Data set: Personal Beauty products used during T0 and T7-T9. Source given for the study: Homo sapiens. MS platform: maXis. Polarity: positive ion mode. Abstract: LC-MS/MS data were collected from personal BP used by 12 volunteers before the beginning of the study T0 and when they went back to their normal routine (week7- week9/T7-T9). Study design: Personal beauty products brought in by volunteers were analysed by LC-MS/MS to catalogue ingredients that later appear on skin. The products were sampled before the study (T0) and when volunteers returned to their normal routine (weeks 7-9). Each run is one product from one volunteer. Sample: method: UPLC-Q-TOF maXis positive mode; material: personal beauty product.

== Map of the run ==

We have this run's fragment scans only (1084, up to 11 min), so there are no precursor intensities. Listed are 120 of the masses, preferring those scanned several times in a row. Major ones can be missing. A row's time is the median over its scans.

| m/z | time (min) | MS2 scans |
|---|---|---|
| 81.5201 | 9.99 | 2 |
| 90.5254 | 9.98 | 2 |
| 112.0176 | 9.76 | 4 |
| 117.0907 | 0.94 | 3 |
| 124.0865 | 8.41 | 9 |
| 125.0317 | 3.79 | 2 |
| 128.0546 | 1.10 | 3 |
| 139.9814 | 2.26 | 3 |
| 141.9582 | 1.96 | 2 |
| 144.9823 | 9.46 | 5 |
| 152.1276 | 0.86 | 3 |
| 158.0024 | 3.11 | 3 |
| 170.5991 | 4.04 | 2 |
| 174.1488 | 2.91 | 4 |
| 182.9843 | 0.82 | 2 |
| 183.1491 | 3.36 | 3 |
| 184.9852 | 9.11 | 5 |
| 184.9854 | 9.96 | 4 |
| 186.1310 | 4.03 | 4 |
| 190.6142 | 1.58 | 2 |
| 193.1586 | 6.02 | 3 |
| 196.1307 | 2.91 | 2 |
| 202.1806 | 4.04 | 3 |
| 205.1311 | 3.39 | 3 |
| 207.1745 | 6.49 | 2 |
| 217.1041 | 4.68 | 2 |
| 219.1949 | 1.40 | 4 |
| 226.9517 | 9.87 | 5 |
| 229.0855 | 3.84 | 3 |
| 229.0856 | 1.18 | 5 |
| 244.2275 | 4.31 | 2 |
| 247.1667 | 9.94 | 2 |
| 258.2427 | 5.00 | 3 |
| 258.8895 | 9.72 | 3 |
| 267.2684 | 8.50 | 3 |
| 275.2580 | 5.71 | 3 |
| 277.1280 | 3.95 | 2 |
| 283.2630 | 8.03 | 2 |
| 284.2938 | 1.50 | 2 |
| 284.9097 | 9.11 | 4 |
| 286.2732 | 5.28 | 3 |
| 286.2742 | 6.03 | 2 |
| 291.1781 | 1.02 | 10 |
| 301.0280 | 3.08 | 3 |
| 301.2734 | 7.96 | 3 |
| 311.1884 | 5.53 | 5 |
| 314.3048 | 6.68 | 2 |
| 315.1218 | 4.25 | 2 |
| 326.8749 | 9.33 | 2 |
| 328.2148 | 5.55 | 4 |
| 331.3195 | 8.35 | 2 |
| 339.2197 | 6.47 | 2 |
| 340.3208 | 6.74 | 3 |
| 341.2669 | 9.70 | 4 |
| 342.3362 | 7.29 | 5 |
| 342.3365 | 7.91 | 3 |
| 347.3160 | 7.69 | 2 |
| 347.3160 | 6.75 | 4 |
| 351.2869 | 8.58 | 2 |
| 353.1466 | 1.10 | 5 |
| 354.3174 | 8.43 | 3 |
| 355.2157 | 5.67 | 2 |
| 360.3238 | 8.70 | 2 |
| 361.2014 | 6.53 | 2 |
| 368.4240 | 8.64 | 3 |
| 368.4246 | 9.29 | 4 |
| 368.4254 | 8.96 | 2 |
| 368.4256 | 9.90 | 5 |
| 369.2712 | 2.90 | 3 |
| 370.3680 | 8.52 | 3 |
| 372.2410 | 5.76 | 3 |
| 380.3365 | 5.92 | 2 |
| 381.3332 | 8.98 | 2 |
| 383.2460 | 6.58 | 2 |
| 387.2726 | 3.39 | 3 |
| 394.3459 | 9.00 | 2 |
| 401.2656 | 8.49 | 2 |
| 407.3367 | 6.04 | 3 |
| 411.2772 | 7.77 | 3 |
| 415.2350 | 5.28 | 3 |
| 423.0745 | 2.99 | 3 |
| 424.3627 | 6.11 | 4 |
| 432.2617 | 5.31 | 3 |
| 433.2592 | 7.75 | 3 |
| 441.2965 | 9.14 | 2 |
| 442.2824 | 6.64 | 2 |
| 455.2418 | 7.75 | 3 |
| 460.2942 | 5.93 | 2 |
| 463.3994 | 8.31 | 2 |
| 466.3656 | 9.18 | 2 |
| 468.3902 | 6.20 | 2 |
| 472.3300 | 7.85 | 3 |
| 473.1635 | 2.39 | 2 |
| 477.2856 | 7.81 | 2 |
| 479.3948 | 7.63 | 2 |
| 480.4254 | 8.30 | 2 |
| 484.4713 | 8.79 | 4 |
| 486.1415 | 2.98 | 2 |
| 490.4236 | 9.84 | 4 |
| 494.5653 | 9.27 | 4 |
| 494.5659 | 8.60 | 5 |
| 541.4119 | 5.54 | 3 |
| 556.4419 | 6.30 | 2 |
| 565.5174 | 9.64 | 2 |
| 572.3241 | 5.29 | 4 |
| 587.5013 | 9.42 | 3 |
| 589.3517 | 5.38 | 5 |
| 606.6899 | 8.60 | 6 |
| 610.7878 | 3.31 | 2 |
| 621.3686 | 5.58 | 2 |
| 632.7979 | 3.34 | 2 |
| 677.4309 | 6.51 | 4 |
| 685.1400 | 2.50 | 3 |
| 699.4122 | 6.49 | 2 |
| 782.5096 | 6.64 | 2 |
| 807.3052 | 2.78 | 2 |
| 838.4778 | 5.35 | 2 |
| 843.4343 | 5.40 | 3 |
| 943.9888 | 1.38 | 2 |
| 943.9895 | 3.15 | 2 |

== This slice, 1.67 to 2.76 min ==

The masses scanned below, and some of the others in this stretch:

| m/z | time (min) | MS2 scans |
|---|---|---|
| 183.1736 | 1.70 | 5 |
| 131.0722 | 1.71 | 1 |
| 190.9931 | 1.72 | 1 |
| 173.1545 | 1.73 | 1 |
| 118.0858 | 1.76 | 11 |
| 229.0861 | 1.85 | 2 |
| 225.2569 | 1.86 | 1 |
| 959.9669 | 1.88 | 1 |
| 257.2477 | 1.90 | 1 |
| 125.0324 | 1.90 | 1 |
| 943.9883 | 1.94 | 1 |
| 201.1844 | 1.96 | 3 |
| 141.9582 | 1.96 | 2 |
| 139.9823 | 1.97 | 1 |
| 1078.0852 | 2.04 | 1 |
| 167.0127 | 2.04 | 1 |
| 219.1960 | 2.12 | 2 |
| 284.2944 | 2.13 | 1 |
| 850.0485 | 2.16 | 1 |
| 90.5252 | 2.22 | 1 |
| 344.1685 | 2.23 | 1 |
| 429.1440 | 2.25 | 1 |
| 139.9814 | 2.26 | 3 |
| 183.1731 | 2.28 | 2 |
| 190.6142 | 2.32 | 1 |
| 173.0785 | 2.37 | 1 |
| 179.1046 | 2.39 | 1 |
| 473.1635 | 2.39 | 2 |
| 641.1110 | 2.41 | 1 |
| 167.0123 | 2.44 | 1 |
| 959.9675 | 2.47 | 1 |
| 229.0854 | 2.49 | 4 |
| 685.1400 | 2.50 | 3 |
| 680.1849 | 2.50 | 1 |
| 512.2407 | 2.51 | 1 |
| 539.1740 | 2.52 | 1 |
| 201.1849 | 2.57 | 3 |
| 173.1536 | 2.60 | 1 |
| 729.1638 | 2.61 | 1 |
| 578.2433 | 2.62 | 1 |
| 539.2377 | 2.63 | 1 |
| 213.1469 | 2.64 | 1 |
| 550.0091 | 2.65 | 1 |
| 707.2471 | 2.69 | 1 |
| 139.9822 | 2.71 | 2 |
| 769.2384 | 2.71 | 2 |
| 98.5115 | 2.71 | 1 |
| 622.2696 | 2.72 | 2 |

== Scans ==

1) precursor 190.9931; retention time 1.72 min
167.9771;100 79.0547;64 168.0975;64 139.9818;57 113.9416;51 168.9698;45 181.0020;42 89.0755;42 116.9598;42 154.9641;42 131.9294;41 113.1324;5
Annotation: No formula scored well. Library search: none.

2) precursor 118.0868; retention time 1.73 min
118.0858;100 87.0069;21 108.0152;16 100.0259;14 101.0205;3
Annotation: Ion formula probably C5H12NO2+. This scan alone may not settle the call.

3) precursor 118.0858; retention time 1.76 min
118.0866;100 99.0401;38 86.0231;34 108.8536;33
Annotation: The ion is C5H12NO2+. This scan alone may not settle the call. Some main peaks are unassigned, so the spectrum may be mixed.

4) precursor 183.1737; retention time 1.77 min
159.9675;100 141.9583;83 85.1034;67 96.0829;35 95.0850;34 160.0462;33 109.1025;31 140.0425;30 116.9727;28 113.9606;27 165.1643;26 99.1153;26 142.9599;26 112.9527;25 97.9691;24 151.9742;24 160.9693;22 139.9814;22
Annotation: Ion formula probably C12H23O+. Some main peaks are unassigned, so the spectrum may be mixed.

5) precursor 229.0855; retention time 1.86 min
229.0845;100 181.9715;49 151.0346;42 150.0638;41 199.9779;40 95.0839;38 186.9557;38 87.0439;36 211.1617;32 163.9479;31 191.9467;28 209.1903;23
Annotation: The ion is C14H13O3+. This scan alone may not settle the call. Some main peaks are unassigned, so the spectrum may be mixed.

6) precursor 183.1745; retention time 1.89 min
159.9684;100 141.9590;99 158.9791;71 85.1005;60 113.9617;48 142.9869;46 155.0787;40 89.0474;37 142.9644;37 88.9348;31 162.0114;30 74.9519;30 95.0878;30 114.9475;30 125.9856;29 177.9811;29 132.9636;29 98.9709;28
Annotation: Ion formula probably C12H23O+. Some main peaks are unassigned, so the spectrum may be mixed.

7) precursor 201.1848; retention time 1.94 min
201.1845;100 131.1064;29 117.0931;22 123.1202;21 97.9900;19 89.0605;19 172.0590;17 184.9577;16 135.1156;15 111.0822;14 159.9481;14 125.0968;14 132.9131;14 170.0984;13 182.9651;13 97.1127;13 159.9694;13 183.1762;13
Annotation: Ion formula probably C12H25O2+. Some main peaks are unassigned, so the spectrum may be mixed.

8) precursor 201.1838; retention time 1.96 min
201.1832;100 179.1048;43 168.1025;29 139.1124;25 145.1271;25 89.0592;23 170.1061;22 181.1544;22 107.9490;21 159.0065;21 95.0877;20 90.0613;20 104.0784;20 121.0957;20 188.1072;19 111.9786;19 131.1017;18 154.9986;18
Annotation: Ion formula probably C12H25O2+. This scan alone may not settle the call. Some main peaks are unassigned, so the spectrum may be mixed.

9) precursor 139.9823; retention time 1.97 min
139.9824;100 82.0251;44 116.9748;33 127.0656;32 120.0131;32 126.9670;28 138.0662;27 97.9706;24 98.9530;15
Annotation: Reads as inorganic or metal-containing ion. This scan alone may not settle the call. Estimated probability 0.61.

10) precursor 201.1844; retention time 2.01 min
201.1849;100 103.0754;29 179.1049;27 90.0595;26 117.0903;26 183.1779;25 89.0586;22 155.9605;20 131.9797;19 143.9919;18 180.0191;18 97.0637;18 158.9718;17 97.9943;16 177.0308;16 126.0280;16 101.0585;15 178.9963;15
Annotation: Ion formula probably C12H25O2+. Some main peaks are unassigned, so the spectrum may be mixed.

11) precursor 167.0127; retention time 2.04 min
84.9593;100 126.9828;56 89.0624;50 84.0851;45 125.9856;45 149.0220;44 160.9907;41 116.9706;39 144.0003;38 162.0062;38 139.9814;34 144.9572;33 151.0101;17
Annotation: Likely calcium adduct ion: CaC5H7N2O2+. This scan alone may not settle the call. Estimated probability 0.85.

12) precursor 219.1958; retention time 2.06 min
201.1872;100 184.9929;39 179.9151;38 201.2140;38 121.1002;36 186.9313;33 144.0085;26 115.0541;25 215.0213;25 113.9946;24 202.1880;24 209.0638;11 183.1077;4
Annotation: Ion formula probably C12H27O3+. This scan alone may not settle the call. Some main peaks are unassigned, so the spectrum may be mixed.

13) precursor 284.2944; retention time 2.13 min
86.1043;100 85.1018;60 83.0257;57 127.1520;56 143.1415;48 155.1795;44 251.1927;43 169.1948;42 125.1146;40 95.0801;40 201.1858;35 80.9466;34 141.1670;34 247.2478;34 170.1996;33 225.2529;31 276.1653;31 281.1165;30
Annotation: Ion formula probably C18H38NO+. Some main peaks are unassigned, so the spectrum may be mixed.

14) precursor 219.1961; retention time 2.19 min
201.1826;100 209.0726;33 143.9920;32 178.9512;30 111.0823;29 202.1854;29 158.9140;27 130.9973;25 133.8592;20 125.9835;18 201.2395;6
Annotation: Ion formula probably C12H27O3+. Some main peaks are unassigned, so the spectrum may be mixed.

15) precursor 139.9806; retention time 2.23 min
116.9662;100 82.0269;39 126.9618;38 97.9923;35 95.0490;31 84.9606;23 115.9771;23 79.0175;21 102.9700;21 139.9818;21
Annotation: Reads as inorganic or metal-containing ion. Estimated probability 0.80.

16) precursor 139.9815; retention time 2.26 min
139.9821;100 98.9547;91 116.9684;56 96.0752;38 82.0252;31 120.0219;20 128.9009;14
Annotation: Reads as inorganic or metal-containing ion. This scan alone may not settle the call. Estimated probability 0.61.

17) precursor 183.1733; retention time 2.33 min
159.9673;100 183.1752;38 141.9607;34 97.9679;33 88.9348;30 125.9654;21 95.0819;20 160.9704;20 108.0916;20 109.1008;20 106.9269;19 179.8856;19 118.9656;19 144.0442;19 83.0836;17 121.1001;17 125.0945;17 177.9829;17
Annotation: Ion formula probably C12H23O+. This spectrum alone may not be enough to confirm it. Some main peaks are unassigned, so the spectrum may be mixed.

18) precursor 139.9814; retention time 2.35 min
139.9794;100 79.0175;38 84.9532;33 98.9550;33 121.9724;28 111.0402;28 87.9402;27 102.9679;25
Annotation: Reads as inorganic or metal-containing ion. This scan alone may not settle the call. Estimated probability 0.78.

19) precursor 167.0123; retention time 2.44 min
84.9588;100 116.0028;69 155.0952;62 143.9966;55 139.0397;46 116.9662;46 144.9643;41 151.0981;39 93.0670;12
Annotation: Reads as inorganic or metal-containing ion. This scan alone may not settle the call. Estimated probability 0.77.

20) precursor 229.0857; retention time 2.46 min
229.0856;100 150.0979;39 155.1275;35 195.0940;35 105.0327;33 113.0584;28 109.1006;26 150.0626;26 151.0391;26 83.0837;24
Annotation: Ion formula probably C14H13O3+.

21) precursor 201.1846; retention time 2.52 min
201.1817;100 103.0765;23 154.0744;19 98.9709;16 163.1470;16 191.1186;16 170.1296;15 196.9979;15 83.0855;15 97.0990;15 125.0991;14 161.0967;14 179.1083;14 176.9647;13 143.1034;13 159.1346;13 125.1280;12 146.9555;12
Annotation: Fragments with one fitting formula: 103.0765 C5H11O2+, 83.0855 C6H11+. No formula scored well. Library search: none.

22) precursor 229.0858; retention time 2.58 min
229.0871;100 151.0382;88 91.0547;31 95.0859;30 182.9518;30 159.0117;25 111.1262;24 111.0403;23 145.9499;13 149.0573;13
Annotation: Likely formula C14H12O3 ([M+H]+, ion C14H13O3+).

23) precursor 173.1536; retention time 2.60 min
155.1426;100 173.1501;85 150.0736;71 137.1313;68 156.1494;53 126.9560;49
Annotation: Likely formula C10H20O2 ([M+H]+, ion C10H21O2+). Estimated probability 0.89.
Ranked candidates for C10H20O2 [M+H]+: Terpin, CC1(O)CCC(C(C)(C)O)CC1 32%; 2,3,3,4,6-pentamethyloxan-4-ol, CC1CC(C)(O)C(C)(C)C(C)O1 5%; something else 63%
Fragment ions: 137.1313: C10H17+ (loss of 2 H2O); 155.1426: C10H19O+ (loss of H2O)

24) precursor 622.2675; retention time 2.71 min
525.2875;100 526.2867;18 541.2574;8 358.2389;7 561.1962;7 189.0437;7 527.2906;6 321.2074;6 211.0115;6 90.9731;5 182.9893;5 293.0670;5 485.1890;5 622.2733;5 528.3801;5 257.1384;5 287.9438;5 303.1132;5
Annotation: Formula candidates: C31H44NO10S+, score 0.24. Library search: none.

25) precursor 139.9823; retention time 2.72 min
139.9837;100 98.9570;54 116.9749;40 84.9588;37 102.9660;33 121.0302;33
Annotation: Reads as inorganic or metal-containing ion. Estimated probability 0.80.

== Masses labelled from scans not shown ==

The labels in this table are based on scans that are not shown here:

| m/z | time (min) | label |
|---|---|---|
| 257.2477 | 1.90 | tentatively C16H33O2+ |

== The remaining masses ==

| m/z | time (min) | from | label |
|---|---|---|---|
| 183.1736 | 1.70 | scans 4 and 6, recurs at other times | tentatively C12H23O+ (the spectrum may be mixed) (perhaps background, or a peak's tail) |
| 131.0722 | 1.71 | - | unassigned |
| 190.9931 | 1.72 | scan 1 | unassigned |
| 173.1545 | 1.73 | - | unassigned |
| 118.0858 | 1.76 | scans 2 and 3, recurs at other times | tentatively C5H12NO2+ (perhaps background, or a peak's tail) |
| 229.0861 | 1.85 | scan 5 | probably C14H13O3+ (the spectrum may be mixed) |
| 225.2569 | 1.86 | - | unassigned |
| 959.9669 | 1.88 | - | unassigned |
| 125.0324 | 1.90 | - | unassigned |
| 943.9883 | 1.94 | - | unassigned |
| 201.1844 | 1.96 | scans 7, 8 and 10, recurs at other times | tentatively C12H25O2+ (the spectrum may be mixed) (perhaps background, or a peak's tail) |
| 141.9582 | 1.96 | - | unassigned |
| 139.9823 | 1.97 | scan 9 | probably an inorganic or metal-containing ion |
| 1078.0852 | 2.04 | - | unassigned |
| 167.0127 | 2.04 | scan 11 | probably a calcium adduct ion |
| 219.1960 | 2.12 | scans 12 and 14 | tentatively C12H27O3+ (the spectrum may be mixed) |
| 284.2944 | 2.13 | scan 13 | tentatively C18H38NO+ (the spectrum may be mixed) |
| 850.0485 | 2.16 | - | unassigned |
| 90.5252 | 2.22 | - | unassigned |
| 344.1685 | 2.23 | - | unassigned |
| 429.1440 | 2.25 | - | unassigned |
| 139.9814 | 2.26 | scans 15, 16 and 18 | probably an inorganic or metal-containing ion |
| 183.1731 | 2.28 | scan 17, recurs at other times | tentatively C12H23O+ (the spectrum may be mixed) (perhaps background, or a peak's tail) |
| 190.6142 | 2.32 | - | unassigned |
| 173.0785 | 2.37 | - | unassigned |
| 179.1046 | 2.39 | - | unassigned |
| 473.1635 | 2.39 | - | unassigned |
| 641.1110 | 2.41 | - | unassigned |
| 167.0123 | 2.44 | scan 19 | probably an inorganic or metal-containing ion |
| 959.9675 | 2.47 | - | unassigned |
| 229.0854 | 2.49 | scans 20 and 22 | probably C14H12O3 [M+H]+ |
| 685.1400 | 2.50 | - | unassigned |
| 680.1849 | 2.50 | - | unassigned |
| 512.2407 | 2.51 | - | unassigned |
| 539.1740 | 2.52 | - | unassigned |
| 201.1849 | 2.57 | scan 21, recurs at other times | unassigned (perhaps background, or a peak's tail) |
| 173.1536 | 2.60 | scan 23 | probably C10H20O2 [M+H]+ |
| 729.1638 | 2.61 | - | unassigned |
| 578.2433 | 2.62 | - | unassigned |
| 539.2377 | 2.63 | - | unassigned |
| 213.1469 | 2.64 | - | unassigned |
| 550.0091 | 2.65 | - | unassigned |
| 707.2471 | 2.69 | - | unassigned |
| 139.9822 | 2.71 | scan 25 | probably an inorganic or metal-containing ion |
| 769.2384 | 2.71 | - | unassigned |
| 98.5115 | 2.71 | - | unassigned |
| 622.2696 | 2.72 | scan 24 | unassigned |